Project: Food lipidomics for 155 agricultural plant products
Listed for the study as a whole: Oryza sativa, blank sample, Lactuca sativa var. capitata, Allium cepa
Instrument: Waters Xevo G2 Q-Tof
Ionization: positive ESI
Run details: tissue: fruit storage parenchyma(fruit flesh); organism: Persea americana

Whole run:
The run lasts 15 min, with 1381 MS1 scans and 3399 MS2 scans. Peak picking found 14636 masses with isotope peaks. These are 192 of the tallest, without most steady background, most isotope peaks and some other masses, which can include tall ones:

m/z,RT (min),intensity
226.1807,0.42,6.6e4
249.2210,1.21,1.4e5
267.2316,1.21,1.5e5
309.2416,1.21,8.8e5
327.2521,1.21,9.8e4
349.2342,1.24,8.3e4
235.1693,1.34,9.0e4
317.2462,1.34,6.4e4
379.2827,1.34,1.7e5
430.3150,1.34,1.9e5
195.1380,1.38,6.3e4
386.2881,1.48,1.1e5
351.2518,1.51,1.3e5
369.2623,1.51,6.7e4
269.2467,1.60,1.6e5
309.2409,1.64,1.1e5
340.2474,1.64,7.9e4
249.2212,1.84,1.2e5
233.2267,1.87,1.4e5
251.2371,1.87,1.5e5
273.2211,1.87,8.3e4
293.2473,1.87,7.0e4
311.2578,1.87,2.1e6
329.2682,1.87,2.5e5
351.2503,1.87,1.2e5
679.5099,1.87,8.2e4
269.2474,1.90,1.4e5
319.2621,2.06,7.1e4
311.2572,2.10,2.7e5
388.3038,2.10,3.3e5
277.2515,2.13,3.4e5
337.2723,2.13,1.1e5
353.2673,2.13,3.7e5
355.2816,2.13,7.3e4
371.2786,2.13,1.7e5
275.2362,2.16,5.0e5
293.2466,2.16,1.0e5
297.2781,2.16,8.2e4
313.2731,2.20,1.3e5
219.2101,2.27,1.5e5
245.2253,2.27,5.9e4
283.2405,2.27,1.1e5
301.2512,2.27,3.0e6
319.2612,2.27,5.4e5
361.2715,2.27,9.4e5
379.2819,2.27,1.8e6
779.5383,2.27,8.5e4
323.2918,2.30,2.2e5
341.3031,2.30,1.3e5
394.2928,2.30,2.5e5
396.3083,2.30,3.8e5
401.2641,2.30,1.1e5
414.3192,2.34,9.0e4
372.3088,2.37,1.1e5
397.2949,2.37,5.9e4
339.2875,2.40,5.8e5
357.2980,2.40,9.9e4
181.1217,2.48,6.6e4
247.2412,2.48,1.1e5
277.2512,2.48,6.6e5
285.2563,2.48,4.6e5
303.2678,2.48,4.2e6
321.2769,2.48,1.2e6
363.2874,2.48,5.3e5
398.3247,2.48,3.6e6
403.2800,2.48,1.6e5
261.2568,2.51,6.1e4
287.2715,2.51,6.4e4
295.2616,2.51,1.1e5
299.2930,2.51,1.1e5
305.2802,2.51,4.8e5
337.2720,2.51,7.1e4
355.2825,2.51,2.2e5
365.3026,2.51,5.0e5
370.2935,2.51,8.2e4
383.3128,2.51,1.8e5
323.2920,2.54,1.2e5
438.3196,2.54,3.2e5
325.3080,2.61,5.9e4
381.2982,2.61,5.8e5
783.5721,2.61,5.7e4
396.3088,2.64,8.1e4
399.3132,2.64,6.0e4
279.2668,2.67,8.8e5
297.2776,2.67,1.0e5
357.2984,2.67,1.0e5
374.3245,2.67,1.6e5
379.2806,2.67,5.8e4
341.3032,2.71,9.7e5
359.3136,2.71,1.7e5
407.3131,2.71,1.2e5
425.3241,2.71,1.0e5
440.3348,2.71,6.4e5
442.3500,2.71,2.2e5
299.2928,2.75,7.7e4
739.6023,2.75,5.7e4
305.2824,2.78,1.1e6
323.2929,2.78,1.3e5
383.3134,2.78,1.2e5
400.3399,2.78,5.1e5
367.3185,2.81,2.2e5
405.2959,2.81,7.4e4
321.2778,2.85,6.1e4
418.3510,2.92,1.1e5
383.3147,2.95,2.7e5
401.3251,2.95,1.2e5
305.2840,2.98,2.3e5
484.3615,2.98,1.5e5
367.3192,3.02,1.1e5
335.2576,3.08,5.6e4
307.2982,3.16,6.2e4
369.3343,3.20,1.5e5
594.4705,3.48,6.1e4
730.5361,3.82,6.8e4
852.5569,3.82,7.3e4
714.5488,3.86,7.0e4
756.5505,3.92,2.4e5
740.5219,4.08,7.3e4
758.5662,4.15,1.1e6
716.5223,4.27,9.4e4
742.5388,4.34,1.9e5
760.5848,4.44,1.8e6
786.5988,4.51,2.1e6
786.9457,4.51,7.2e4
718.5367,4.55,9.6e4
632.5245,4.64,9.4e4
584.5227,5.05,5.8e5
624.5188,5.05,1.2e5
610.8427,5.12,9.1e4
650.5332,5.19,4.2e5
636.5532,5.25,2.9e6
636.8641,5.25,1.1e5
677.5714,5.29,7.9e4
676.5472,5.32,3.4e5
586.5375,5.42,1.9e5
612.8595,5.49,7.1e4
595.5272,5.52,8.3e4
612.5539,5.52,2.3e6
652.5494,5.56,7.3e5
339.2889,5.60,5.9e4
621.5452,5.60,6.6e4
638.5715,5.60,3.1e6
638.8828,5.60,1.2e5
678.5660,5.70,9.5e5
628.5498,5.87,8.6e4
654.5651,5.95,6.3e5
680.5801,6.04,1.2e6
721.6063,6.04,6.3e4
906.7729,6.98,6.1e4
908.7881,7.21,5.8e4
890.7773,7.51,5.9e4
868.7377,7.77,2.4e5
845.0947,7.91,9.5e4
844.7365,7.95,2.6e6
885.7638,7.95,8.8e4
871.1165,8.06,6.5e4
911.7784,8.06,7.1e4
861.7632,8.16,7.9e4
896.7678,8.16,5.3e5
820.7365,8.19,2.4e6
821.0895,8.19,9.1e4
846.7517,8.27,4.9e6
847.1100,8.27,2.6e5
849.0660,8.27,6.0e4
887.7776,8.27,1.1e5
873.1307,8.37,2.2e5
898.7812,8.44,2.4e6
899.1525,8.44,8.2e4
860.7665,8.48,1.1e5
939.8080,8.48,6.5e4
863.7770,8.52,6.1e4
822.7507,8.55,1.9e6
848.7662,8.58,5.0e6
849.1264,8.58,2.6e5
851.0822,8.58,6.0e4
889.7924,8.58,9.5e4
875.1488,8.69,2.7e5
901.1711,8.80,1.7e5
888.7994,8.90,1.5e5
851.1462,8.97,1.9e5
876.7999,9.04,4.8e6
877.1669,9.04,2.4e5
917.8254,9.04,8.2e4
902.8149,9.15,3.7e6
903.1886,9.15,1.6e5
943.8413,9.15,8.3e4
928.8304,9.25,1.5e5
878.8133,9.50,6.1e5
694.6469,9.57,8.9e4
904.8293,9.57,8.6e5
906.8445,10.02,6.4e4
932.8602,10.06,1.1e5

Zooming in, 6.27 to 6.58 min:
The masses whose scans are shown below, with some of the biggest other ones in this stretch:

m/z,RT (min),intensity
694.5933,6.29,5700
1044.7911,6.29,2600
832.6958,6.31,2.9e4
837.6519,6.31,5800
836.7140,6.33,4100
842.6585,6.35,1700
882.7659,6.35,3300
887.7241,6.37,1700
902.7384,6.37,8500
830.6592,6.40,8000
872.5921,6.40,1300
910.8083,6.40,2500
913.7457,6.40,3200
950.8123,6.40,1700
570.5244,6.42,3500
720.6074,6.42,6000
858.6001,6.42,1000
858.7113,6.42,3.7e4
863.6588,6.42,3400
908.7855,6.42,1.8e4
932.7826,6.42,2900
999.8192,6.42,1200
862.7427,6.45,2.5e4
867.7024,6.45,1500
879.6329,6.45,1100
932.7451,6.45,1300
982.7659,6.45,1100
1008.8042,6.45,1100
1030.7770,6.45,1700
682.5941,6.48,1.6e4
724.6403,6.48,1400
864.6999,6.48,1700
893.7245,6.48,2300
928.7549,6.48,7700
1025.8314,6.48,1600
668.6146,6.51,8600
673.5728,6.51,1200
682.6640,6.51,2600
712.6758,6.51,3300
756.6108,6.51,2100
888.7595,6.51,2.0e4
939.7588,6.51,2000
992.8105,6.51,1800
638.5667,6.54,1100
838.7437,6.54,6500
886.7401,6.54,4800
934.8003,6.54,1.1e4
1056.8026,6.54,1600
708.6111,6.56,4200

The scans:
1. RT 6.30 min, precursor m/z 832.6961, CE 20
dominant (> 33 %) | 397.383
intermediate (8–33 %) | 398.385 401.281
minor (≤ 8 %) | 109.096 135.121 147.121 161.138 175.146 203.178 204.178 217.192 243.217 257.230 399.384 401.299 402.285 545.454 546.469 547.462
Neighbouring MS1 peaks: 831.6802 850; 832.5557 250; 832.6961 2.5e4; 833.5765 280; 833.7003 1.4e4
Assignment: Level 2: Sitoindoside I | C51H90O7 | [M+NH4]+ | CCCCCCCCCCCCCCCC(=O)OCC1OC(OC2CCC3(C)C(=CCC4C3CCC3(C)C(C(C)CCC(CC)C(C)C)CCC43)C2)C(O)C(O)C1O Chain isomers are possible. Class: Steroids and steroid derivatives.
Peak formulas, by exact mass: 397.383: C29H49+

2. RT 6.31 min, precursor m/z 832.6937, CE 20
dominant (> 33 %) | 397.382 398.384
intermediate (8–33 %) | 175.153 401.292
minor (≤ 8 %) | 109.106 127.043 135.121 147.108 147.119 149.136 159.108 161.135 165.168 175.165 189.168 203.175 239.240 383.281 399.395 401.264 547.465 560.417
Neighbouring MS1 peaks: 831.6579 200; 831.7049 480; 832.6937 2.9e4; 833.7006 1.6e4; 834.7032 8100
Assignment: Sitoindoside I, CCCCCCCCCCCCCCCC(=O)OCC1OC(OC2CCC3(C)C(=CCC4C3CCC3(C)C(C(C)CCC(CC)C(C)C)CCC43)C2)C(O)C(O)C1O or a close isomer (C51H90O7, [M+NH4]+). Likely class: Steroids and steroid derivatives. A better scan would help confirm this.
Peak formulas, by exact mass: 401.292: C22H41O6+ | 397.382: C29H49+

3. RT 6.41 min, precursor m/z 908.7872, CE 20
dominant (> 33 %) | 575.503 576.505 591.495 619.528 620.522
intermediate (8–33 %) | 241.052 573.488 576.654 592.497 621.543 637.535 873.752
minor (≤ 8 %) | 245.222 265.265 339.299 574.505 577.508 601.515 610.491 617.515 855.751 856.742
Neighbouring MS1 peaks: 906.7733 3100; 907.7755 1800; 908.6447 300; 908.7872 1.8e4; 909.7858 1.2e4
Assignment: Composition C55H106NO8+; not identified further. Likely class: Glycerolipids.
Peak formulas, by exact mass: 873.752: C55H101O7+ loss of H2O + NH3 | 856.742: C54H98NO6+ | 621.543: C39H73O5+ | 619.528: C39H71O5+ | 592.497: C36H66NO5+ | 591.495: C37H67O5+ | 575.503: C37H67O4+

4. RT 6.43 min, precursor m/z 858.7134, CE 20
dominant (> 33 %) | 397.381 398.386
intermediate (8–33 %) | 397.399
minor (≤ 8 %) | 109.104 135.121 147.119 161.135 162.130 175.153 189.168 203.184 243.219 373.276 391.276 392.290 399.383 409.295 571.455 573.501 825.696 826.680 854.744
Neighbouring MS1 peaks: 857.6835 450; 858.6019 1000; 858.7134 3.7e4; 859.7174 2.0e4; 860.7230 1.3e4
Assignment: Likely formula C53H92O7 ([M+NH4]+, ion C53H96NO7+). Likely class: Steroids and steroid derivatives.
Peak formulas, by exact mass: 397.381: C29H49+

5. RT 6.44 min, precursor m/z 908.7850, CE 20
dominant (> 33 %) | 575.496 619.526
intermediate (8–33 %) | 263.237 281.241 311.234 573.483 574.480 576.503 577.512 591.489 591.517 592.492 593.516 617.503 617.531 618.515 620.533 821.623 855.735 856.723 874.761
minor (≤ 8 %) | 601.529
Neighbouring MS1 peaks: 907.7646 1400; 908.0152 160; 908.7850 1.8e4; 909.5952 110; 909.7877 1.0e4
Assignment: Tentative composition C55H106NO8+. A better scan would help confirm this.

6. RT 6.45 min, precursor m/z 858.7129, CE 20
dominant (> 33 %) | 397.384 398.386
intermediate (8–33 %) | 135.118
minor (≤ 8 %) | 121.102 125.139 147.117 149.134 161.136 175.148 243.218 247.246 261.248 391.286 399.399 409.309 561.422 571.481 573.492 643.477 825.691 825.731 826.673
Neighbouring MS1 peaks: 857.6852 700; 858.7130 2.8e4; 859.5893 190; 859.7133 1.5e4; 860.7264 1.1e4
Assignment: [M+NH4]+ of C53H92O7; a weak lead is Sitoindoside II, CCCCCCCCC=CCCCCCCCC(=O)OCC1OC(OC2CCC3(C)C(=CCC4C3CCC3(C)C(C(C)CCC(CC)C(C)C)CCC43)C2)C(O)C(O)C1O or something close to it. Likely class: Steroids and steroid derivatives.
Peak formulas, by exact mass: 409.309: C28H41O2+ | 397.384: C29H49+ | 147.117: C11H15+

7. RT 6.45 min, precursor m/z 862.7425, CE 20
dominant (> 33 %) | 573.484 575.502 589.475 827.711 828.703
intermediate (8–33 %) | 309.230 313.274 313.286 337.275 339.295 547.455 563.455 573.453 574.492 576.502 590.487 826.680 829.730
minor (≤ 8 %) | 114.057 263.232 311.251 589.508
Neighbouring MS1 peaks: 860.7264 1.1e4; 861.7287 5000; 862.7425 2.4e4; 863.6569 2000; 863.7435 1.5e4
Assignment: Tentative composition C53H100NO7+. A better scan would help confirm this.
Peak formulas, by exact mass: 828.703: C52H94NO6+ | 827.711: C53H95O6+ loss of H2O + NH3 | 590.487: C37H66O5+• | 576.502: C36H66NO4+ | 575.502: C37H67O4+ | 574.492: C37H66O4+• | 573.484: C37H65O4+ | 547.455: C31H63O7+ | 337.275: C21H37O3+ | 313.274: C19H37O3+

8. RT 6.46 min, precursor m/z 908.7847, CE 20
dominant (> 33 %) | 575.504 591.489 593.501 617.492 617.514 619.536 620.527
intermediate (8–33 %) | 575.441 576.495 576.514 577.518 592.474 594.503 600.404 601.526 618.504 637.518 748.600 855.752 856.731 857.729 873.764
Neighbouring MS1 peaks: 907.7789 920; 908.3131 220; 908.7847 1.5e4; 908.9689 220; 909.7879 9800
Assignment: Tentative composition C55H106NO8+.
Peak formulas, by exact mass: 620.527: C38H70NO5+ | 593.501: C33H69O8+ | 592.474: C36H64O6+• | 591.489: C36H65NO5+• | 576.514: C37H68O4+• | 575.504: C37H67O4+

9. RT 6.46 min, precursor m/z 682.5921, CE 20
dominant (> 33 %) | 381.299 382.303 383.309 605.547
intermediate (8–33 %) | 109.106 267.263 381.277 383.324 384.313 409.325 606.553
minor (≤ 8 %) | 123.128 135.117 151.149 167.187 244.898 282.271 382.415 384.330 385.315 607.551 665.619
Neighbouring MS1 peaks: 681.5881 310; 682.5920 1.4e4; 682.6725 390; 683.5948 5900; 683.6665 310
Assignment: Tentative composition C41H80NO6+. A better scan would help confirm this.
Structure candidates for C41H76O6 [M+NH4]+, most likely first: CCCCCCCCC=CCCCCCCCC(=O)OCC(CO)(CO)COC(=O)CCCCCCCC=CCCCCCCCC: 0.09 | none of these: 0.91
Peak formulas, by exact mass: 605.547: C39H73O4+ loss of C2H7NO2 | 381.299: C23H41O4+

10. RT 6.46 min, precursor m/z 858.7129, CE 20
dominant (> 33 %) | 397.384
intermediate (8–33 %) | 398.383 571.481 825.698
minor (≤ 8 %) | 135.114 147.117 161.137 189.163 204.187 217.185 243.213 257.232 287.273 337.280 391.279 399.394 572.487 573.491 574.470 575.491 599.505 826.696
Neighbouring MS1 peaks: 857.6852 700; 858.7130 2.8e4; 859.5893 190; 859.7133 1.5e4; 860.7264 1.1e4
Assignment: Likely formula C53H92O7 ([M+NH4]+, ion C53H96NO7+). Likely class: Steroids and steroid derivatives.
Structure candidates for C53H92O7 [M+NH4]+, most likely first: CCCCCCCCCC=CCCCCCCC(=O)OCC1OC(OC2CCC3(C)C(=CCC4C3CCC3(C)C(C(C)CCC(CC)C(C)C)CCC43)C2)C(O)C(O)C1O (in silico): 0.11 | CCCCCCCCC=CCCCCCCCC(=O)OC1C(OC2CCC3(C)C(=CCC4C3CCC3(C)C(C(C)CCC(CC)C(C)C)CCC43)C2)OC(OC)C(O)C1O (in silico): 0.03 | none of these: 0.86
Peak formulas, by exact mass: 826.696: C52H92NO6+ loss of CH4O | 573.491: C37H65O4+ | 397.384: C29H49+ | 147.117: C11H15+

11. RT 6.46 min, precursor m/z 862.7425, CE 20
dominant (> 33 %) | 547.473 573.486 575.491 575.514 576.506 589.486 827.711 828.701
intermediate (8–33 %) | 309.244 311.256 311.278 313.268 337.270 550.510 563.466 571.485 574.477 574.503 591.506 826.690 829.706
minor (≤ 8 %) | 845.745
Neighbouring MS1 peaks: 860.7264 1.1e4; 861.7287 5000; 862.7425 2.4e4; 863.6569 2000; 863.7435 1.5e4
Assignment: Tentative composition C53H100NO7+. A better scan would help confirm this.
Peak formulas, by exact mass: 827.711: C53H95O6+ loss of H2O + NH3 | 589.486: C37H65O5+ | 574.503: C33H68NO6+ | 573.486: C37H65O4+ | 563.466: C35H63O5+ | 547.473: C35H63O4+ | 311.256: C19H35O3+ | 309.244: C19H33O3+

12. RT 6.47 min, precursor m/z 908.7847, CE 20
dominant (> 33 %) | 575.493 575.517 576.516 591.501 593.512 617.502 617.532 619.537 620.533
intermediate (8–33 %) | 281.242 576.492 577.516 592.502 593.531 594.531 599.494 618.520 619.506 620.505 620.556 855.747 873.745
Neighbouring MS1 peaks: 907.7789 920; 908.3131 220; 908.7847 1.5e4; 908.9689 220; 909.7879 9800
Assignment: Tentative composition C55H106NO8+. A better scan would help confirm this.
Peak formulas, by exact mass: 855.747: C55H99O6+ loss of 2 H2O + NH3 | 620.505: C38H68O6+• | 618.520: C39H70O5+• | 617.532: C36H73O7+ | 617.502: C35H69O8+ | 593.512: C37H69O5+ | 591.501: C37H67O5+ | 577.516: C37H69O4+ | 576.516: C33H70NO6+ | 575.493: C36H65NO4+•

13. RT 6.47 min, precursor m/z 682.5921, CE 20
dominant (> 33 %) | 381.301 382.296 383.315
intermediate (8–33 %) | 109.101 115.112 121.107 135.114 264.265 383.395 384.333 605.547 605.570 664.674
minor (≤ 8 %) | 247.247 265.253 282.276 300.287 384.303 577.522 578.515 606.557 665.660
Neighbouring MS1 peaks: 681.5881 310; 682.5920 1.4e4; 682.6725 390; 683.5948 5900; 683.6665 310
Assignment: Tentative composition C41H80NO6+. Likely class: Glycerolipids.
Peak formulas, by exact mass: 605.547: C39H73O4+ loss of C2H7NO2 | 578.515: C36H68NO4+ loss of C5H12O2 | 383.315: C23H43O4+ | 382.296: C22H40NO4+ | 381.301: C23H41O4+ | 265.253: C18H33O+ | 115.112: C7H15O+ | 109.101: C8H13+

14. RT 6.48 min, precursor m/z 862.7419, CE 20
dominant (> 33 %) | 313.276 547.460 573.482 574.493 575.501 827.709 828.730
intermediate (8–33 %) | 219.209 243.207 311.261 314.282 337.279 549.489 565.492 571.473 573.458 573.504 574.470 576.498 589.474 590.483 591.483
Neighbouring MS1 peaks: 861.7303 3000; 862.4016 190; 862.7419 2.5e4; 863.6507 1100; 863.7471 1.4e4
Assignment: Tentative composition C53H100NO7+. A better scan would help confirm this.
Peak formulas, by exact mass: 827.709: C53H95O6+ loss of H2O + NH3 | 591.483: C36H65NO5+• | 589.474: C36H63NO5+• | 576.498: C36H66NO4+ | 575.501: C37H67O4+ | 574.493: C37H66O4+• | 574.470: C32H64NO7+ | 549.489: C35H65O4+ | 313.276: C22H35N+• | 311.261: C22H33N+•

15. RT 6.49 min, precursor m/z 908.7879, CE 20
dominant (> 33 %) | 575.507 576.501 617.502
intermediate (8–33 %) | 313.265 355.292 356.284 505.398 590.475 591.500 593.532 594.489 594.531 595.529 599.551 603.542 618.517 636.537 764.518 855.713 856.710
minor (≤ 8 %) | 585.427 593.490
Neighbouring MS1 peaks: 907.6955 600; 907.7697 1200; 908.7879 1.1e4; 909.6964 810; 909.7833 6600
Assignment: Tentative composition C55H106NO8+. A better scan would help confirm this.
Peak formulas, by exact mass: 636.537: C35H74NO8+ | 617.502: C35H69O8+ | 595.529: C37H71O5+ | 594.489: C36H66O6+• | 591.500: C37H67O5+ | 576.501: C36H66NO4+ | 575.507: C37H67O4+

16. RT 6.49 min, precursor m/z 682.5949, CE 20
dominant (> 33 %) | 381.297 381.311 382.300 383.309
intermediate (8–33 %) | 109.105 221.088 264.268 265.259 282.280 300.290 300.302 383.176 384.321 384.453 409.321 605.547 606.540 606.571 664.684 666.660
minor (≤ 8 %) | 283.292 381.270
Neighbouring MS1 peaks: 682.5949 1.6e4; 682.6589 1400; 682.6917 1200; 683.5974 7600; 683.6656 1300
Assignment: Composition C41H80NO6+; not identified further.

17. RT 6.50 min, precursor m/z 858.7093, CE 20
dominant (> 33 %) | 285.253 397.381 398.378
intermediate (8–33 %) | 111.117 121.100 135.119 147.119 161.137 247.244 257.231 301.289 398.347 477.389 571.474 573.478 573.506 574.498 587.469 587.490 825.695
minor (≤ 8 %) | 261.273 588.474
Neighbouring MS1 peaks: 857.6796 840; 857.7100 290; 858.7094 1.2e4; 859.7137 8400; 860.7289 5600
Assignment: Composition C53H96NO7+; not identified further. Likely class: Steroids and steroid derivatives. A better scan would help confirm this.
Peak formulas, by exact mass: 587.490: C34H67O7+ | 587.469: C37H63O5+ | 573.506: C34H69O6+ | 573.478: C36H63NO4+• | 571.474: C37H63O4+ | 398.378: C28H48N+ | 397.381: C29H49+ | 301.289: C22H37+ | 111.117: C8H15+

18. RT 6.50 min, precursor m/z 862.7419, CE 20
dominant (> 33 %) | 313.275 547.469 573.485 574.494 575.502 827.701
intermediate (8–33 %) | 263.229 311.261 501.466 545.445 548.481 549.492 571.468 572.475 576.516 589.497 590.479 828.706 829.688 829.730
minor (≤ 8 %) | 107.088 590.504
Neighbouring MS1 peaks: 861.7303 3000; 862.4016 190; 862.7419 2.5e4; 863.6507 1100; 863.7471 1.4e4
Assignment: Tentative composition C53H100NO7+. A better scan would help confirm this.
Peak formulas, by exact mass: 590.479: C36H64NO5+ | 576.516: C33H70NO6+ | 575.502: C37H67O4+ | 574.494: C37H66O4+• | 573.485: C37H65O4+ | 548.481: C35H64O4+• | 547.469: C35H63O4+ | 501.466: C34H61O2+ | 313.275: C19H37O3+ | 311.261: C22H33N+•

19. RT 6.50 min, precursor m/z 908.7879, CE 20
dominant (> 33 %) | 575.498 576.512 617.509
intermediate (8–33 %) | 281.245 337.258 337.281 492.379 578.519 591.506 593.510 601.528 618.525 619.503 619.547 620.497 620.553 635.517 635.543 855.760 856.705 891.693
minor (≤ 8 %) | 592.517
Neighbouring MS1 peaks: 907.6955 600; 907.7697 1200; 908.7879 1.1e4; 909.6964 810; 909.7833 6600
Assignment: Tentative composition C55H106NO8+. Much of the strong signal is not assigned to this ion.

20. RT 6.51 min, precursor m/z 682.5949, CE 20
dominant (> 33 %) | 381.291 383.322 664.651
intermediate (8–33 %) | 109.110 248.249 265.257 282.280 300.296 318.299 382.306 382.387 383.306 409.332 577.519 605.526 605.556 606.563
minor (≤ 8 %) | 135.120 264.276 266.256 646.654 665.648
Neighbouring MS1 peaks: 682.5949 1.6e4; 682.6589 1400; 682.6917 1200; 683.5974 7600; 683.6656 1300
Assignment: Tentative composition C41H80NO6+. A better scan would help confirm this. Much of the strong signal is not assigned to this ion.

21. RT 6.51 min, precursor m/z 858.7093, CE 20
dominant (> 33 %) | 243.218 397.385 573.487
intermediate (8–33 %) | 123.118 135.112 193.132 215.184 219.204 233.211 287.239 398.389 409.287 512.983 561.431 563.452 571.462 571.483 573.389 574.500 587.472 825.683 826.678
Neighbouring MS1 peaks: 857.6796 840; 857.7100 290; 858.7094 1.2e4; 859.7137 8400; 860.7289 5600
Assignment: Tentative composition C53H96NO7+. Likely class: Steroids and steroid derivatives. A better scan would help confirm this.
Peak formulas, by exact mass: 825.683: C52H91NO6+• | 573.487: C37H65O4+ | 571.462: C36H61NO4+• | 563.452: C34H61NO5+• | 409.287: C31H37+ | 397.385: C29H49+ | 233.211: C13H29O3+

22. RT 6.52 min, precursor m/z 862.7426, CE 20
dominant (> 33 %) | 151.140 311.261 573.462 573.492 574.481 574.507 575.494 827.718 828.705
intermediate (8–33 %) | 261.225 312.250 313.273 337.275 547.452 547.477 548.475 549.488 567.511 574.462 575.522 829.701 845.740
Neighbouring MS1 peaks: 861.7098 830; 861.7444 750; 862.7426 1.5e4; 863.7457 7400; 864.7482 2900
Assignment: Tentative composition C53H100NO7+. A better scan would help confirm this.
Peak formulas, by exact mass: 828.705: C52H94NO6+ | 827.718: C53H95O6+ loss of H2O + NH3 | 575.522: C34H71O6+ | 575.494: C36H65NO4+• | 574.507: C33H68NO6+ | 574.481: C36H64NO4+ | 574.462: C36H62O5+• | 573.492: C37H65O4+ | 549.488: C35H65O4+ | 337.275: C21H37O3+ | 313.273: C19H37O3+ | 311.261: C22H33N+•

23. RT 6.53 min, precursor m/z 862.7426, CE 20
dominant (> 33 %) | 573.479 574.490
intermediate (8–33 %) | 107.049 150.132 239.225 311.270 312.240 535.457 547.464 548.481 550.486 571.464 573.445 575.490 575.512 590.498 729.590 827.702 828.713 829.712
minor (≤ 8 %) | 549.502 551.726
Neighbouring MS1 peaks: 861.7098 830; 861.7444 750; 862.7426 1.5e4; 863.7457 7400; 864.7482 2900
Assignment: Tentative composition C53H100NO7+. A better scan would help confirm this.
Peak formulas, by exact mass: 828.713: C52H94NO6+ | 590.498: C33H68NO7+ | 575.490: C33H67O7+ | 573.479: C36H63NO4+• | 550.486: C34H64NO4+ | 535.457: C30H63O7+ | 107.049: C7H7O+

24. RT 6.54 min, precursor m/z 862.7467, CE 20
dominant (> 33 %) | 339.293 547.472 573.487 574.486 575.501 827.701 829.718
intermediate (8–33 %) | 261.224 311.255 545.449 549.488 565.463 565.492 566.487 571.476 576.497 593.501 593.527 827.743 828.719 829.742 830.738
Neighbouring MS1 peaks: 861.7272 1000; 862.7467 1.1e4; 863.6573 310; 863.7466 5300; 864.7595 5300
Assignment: Tentative composition C53H100NO7+. Likely class: Glycerolipids.
Peak formulas, by exact mass: 829.718: C52H95NO6+• | 828.719: C53H96O6+• | 593.501: C36H67NO5+• | 576.497: C36H66NO4+ | 575.501: C37H67O4+ | 574.486: C36H64NO4+ | 573.487: C37H65O4+ | 549.488: C35H65O4+ | 547.472: C35H63O4+ | 339.293: C24H37N+•

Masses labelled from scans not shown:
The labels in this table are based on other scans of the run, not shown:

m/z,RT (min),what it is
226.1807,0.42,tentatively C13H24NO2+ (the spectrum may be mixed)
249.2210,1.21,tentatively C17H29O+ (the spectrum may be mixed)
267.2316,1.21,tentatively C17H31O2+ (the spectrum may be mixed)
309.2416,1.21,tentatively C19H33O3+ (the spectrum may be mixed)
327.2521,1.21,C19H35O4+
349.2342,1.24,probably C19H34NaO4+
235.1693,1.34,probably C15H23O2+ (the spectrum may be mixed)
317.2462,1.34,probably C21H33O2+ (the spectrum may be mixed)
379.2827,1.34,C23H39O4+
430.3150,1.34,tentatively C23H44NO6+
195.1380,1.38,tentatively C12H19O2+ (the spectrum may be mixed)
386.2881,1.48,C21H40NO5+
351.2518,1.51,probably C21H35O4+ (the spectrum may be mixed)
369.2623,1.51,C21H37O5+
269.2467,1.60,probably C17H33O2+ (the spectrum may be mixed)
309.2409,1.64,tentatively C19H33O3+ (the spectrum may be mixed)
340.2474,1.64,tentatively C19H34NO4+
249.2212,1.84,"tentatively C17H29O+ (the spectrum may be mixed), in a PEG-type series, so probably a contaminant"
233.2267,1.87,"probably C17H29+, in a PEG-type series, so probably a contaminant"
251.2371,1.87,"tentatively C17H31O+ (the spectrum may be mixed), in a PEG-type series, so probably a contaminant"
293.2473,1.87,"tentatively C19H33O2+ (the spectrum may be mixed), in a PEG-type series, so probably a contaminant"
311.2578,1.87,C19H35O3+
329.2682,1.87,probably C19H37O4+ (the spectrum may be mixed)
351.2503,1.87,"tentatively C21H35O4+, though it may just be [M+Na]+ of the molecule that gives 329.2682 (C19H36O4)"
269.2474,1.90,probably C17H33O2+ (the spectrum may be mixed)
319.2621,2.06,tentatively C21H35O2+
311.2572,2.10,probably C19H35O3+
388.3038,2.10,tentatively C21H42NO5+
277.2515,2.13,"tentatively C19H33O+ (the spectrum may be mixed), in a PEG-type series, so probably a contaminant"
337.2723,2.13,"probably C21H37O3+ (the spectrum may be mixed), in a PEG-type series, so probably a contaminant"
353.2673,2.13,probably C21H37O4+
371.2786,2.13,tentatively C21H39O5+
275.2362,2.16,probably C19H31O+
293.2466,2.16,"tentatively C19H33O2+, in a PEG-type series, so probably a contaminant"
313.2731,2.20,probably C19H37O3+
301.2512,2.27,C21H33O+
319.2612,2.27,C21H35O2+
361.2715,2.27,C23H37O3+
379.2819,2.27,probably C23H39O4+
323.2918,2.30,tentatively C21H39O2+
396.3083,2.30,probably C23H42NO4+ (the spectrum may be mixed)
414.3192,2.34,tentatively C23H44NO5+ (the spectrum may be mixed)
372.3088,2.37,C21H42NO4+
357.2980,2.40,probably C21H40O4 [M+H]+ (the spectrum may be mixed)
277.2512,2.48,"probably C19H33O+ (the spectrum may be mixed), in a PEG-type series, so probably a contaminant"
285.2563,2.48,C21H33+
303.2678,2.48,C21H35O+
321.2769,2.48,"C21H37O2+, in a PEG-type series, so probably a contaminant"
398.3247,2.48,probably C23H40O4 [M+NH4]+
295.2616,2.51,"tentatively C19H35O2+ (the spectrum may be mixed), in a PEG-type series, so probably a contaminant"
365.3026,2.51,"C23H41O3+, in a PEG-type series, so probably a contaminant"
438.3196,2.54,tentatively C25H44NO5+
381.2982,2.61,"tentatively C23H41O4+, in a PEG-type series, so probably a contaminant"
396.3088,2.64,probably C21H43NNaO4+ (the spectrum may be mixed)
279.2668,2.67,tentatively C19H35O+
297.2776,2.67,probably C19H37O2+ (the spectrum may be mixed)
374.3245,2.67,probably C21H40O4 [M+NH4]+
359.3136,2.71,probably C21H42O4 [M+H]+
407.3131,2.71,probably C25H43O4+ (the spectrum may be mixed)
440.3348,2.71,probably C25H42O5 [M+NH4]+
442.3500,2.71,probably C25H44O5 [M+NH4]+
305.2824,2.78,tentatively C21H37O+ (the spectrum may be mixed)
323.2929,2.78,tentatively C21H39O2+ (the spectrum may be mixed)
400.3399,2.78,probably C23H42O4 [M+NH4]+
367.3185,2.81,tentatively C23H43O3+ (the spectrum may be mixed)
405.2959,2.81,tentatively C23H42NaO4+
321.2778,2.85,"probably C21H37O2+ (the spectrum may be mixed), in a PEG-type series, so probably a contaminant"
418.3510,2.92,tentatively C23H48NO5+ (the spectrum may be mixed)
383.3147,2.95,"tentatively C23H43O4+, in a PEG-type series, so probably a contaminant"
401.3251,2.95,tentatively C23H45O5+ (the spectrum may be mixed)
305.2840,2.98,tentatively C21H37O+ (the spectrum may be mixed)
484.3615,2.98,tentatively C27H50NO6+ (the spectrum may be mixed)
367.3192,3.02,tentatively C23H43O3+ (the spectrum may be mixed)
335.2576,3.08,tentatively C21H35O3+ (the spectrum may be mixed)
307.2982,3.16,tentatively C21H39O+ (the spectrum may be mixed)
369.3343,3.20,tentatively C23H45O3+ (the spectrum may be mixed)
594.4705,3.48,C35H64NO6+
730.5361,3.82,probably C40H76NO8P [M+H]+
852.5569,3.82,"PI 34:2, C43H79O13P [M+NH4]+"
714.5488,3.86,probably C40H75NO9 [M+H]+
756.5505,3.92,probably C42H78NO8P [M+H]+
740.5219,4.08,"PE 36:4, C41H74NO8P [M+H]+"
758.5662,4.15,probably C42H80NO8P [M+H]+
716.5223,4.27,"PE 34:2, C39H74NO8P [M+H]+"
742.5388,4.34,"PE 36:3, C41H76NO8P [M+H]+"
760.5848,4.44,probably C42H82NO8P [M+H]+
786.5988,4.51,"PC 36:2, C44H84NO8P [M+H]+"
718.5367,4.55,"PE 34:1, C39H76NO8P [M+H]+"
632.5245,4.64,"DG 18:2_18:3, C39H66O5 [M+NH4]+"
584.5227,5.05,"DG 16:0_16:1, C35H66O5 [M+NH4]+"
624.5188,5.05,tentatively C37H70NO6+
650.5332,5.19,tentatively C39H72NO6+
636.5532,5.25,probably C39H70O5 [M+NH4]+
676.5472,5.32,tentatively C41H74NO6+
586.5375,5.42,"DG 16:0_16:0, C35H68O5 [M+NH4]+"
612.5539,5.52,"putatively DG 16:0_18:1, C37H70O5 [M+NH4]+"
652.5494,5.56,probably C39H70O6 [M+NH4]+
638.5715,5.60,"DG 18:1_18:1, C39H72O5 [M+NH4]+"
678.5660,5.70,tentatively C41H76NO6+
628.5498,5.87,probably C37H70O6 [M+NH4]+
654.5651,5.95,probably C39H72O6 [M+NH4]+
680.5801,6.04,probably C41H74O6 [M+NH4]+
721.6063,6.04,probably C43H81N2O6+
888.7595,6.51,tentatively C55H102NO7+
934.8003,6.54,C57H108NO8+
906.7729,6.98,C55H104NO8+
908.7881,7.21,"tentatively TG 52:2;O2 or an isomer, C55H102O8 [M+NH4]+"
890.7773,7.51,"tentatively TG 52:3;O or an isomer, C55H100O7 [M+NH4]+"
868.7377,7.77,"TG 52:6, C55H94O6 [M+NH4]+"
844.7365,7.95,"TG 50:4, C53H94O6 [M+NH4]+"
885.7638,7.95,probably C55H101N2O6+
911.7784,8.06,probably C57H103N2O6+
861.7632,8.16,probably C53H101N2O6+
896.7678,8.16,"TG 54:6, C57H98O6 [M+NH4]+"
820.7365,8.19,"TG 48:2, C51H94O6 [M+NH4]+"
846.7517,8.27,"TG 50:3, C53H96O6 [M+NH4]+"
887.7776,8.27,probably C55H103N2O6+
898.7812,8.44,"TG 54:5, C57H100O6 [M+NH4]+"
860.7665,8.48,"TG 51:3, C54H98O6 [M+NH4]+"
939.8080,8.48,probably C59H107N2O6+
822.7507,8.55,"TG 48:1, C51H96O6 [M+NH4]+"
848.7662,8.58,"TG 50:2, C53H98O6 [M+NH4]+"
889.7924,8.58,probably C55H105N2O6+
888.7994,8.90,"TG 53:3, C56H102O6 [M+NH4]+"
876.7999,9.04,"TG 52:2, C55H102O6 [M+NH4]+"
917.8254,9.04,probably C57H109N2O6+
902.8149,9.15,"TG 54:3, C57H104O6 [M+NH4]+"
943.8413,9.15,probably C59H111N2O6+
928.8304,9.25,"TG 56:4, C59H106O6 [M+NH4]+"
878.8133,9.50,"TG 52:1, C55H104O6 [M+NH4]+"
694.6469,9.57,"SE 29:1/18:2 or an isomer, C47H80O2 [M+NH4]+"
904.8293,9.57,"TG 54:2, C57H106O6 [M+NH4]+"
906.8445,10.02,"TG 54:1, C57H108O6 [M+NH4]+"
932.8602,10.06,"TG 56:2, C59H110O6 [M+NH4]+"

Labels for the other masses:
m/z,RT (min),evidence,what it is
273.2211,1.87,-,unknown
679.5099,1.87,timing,probably [2M+Na]+ of the molecule that gives 329.2682 (C19H36O4)
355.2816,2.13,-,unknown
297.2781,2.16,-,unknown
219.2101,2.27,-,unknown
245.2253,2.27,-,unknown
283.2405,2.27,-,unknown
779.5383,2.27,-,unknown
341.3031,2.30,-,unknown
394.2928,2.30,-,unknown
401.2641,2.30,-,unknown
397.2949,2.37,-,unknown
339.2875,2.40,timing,probably [M+H-H2O]+ of the molecule that gives 357.2980 (C21H40O4)
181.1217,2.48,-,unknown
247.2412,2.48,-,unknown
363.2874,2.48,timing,probably [M+H-H2O]+ of the molecule that gives 398.3247 (C23H40O4)
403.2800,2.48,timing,probably [M+Na]+ of the molecule that gives 398.3247 (C23H40O4)
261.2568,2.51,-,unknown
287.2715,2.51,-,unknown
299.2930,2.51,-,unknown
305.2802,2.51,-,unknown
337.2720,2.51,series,"probably a PEG-type polymer or detergent, in a series 44.026 Da apart in neutral mass"
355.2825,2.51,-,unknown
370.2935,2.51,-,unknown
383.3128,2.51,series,"probably a PEG-type polymer or detergent, in a series 44.026 Da apart in neutral mass"
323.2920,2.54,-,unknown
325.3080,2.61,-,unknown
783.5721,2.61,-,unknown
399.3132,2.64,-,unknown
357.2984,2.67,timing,probably [M+H]+ of the molecule that gives 374.3245 (C21H40O4)
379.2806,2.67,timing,probably [M+Na]+ of the molecule that gives 374.3245 (C21H40O4)
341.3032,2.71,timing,probably [M+H-H2O]+ of the molecule that gives 359.3136 (C21H42O4)
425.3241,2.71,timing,probably [M+H]+ of the molecule that gives 442.3500 (C25H44O5)
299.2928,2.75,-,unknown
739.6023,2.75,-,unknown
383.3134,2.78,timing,probably [M+H]+ of the molecule that gives 400.3399 (C23H42O4)
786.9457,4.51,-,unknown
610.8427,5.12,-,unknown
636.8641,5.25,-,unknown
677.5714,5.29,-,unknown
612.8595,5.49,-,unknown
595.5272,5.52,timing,probably [M+H]+ of the molecule that gives 612.5539 (putatively DG 16:0_18:1)
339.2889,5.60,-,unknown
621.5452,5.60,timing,probably [M+H]+ of the molecule that gives 638.5715 (DG 18:1_18:1)
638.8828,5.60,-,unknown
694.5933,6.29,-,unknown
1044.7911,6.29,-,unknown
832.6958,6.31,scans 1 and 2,"putatively Sitoindoside I or an isomer, C51H90O7 [M+NH4]+"
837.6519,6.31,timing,probably [M+Na]+ of the molecule that gives 832.6958 (putatively Sitoindoside I or an isomer)
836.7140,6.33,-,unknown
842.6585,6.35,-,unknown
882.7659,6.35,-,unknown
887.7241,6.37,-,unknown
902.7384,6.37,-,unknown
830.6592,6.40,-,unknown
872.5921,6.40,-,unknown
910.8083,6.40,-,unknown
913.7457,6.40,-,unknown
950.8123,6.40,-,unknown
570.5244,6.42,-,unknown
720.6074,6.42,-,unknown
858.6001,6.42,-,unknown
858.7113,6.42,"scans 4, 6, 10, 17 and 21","tentatively Sitoindoside II or an isomer, C53H92O7 [M+NH4]+"
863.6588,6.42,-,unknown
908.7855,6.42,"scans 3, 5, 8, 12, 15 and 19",C55H106NO8+
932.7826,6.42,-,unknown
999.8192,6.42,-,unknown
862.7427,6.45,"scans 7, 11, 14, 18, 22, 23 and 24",tentatively C53H100NO7+
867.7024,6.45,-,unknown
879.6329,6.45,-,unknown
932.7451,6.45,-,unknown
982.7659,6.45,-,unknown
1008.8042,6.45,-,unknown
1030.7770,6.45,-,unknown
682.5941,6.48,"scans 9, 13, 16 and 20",tentatively C41H80NO6+
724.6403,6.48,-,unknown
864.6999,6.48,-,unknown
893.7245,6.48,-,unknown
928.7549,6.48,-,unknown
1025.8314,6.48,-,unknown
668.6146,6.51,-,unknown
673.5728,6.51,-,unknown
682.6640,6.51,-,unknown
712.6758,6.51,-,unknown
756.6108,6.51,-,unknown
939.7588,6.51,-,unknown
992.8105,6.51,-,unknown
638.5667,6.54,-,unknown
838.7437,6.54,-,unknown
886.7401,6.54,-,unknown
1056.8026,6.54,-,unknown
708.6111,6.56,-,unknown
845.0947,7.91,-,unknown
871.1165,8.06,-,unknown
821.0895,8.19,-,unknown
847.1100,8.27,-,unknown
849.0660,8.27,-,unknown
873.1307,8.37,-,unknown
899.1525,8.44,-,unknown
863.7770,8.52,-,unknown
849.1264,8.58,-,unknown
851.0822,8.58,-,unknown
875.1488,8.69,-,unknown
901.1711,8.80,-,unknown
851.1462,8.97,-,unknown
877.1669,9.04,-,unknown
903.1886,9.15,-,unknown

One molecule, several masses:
- At 1.87 min, 2 masses probably come from one molecule, C19H36O4: 329.2682 [M+H]+ and 679.5099 [2M+Na]+.
- At 2.40 min, 2 masses probably come from one molecule, C21H40O4: 357.2980 [M+H]+ and 339.2875 [M+H-H2O]+.
- At 2.48 min, 3 masses probably come from one molecule, C23H40O4: 398.3247 [M+NH4]+, 403.2800 [M+Na]+ and 363.2874 [M+H-H2O]+.
- At 2.67 min, 3 masses probably come from one molecule, C21H40O4: 374.3245 [M+NH4]+, 357.2984 [M+H]+ and 379.2806 [M+Na]+.
- At 2.71 min, 2 masses probably come from one molecule, C25H44O5: 442.3500 [M+NH4]+ and 425.3241 [M+H]+.
- At 2.71 min, 2 masses probably come from one molecule, C21H42O4: 359.3136 [M+H]+ and 341.3032 [M+H-H2O]+.
- At 2.78 min, 2 masses probably come from one molecule, C23H42O4: 400.3399 [M+NH4]+ and 383.3134 [M+H]+.
- At 5.52 min, 2 masses probably come from one molecule, putatively DG 16:0_18:1 (C37H70O5): 612.5539 [M+NH4]+ and 595.5272 [M+H]+.
- At 5.60 min, 2 masses probably come from one molecule, DG 18:1_18:1 (C39H72O5): 638.5715 [M+NH4]+ and 621.5452 [M+H]+.
- At 6.31 min, 2 masses probably come from one molecule, putatively Sitoindoside I or an isomer (C51H90O7): 832.6958 [M+NH4]+ and 837.6519 [M+Na]+.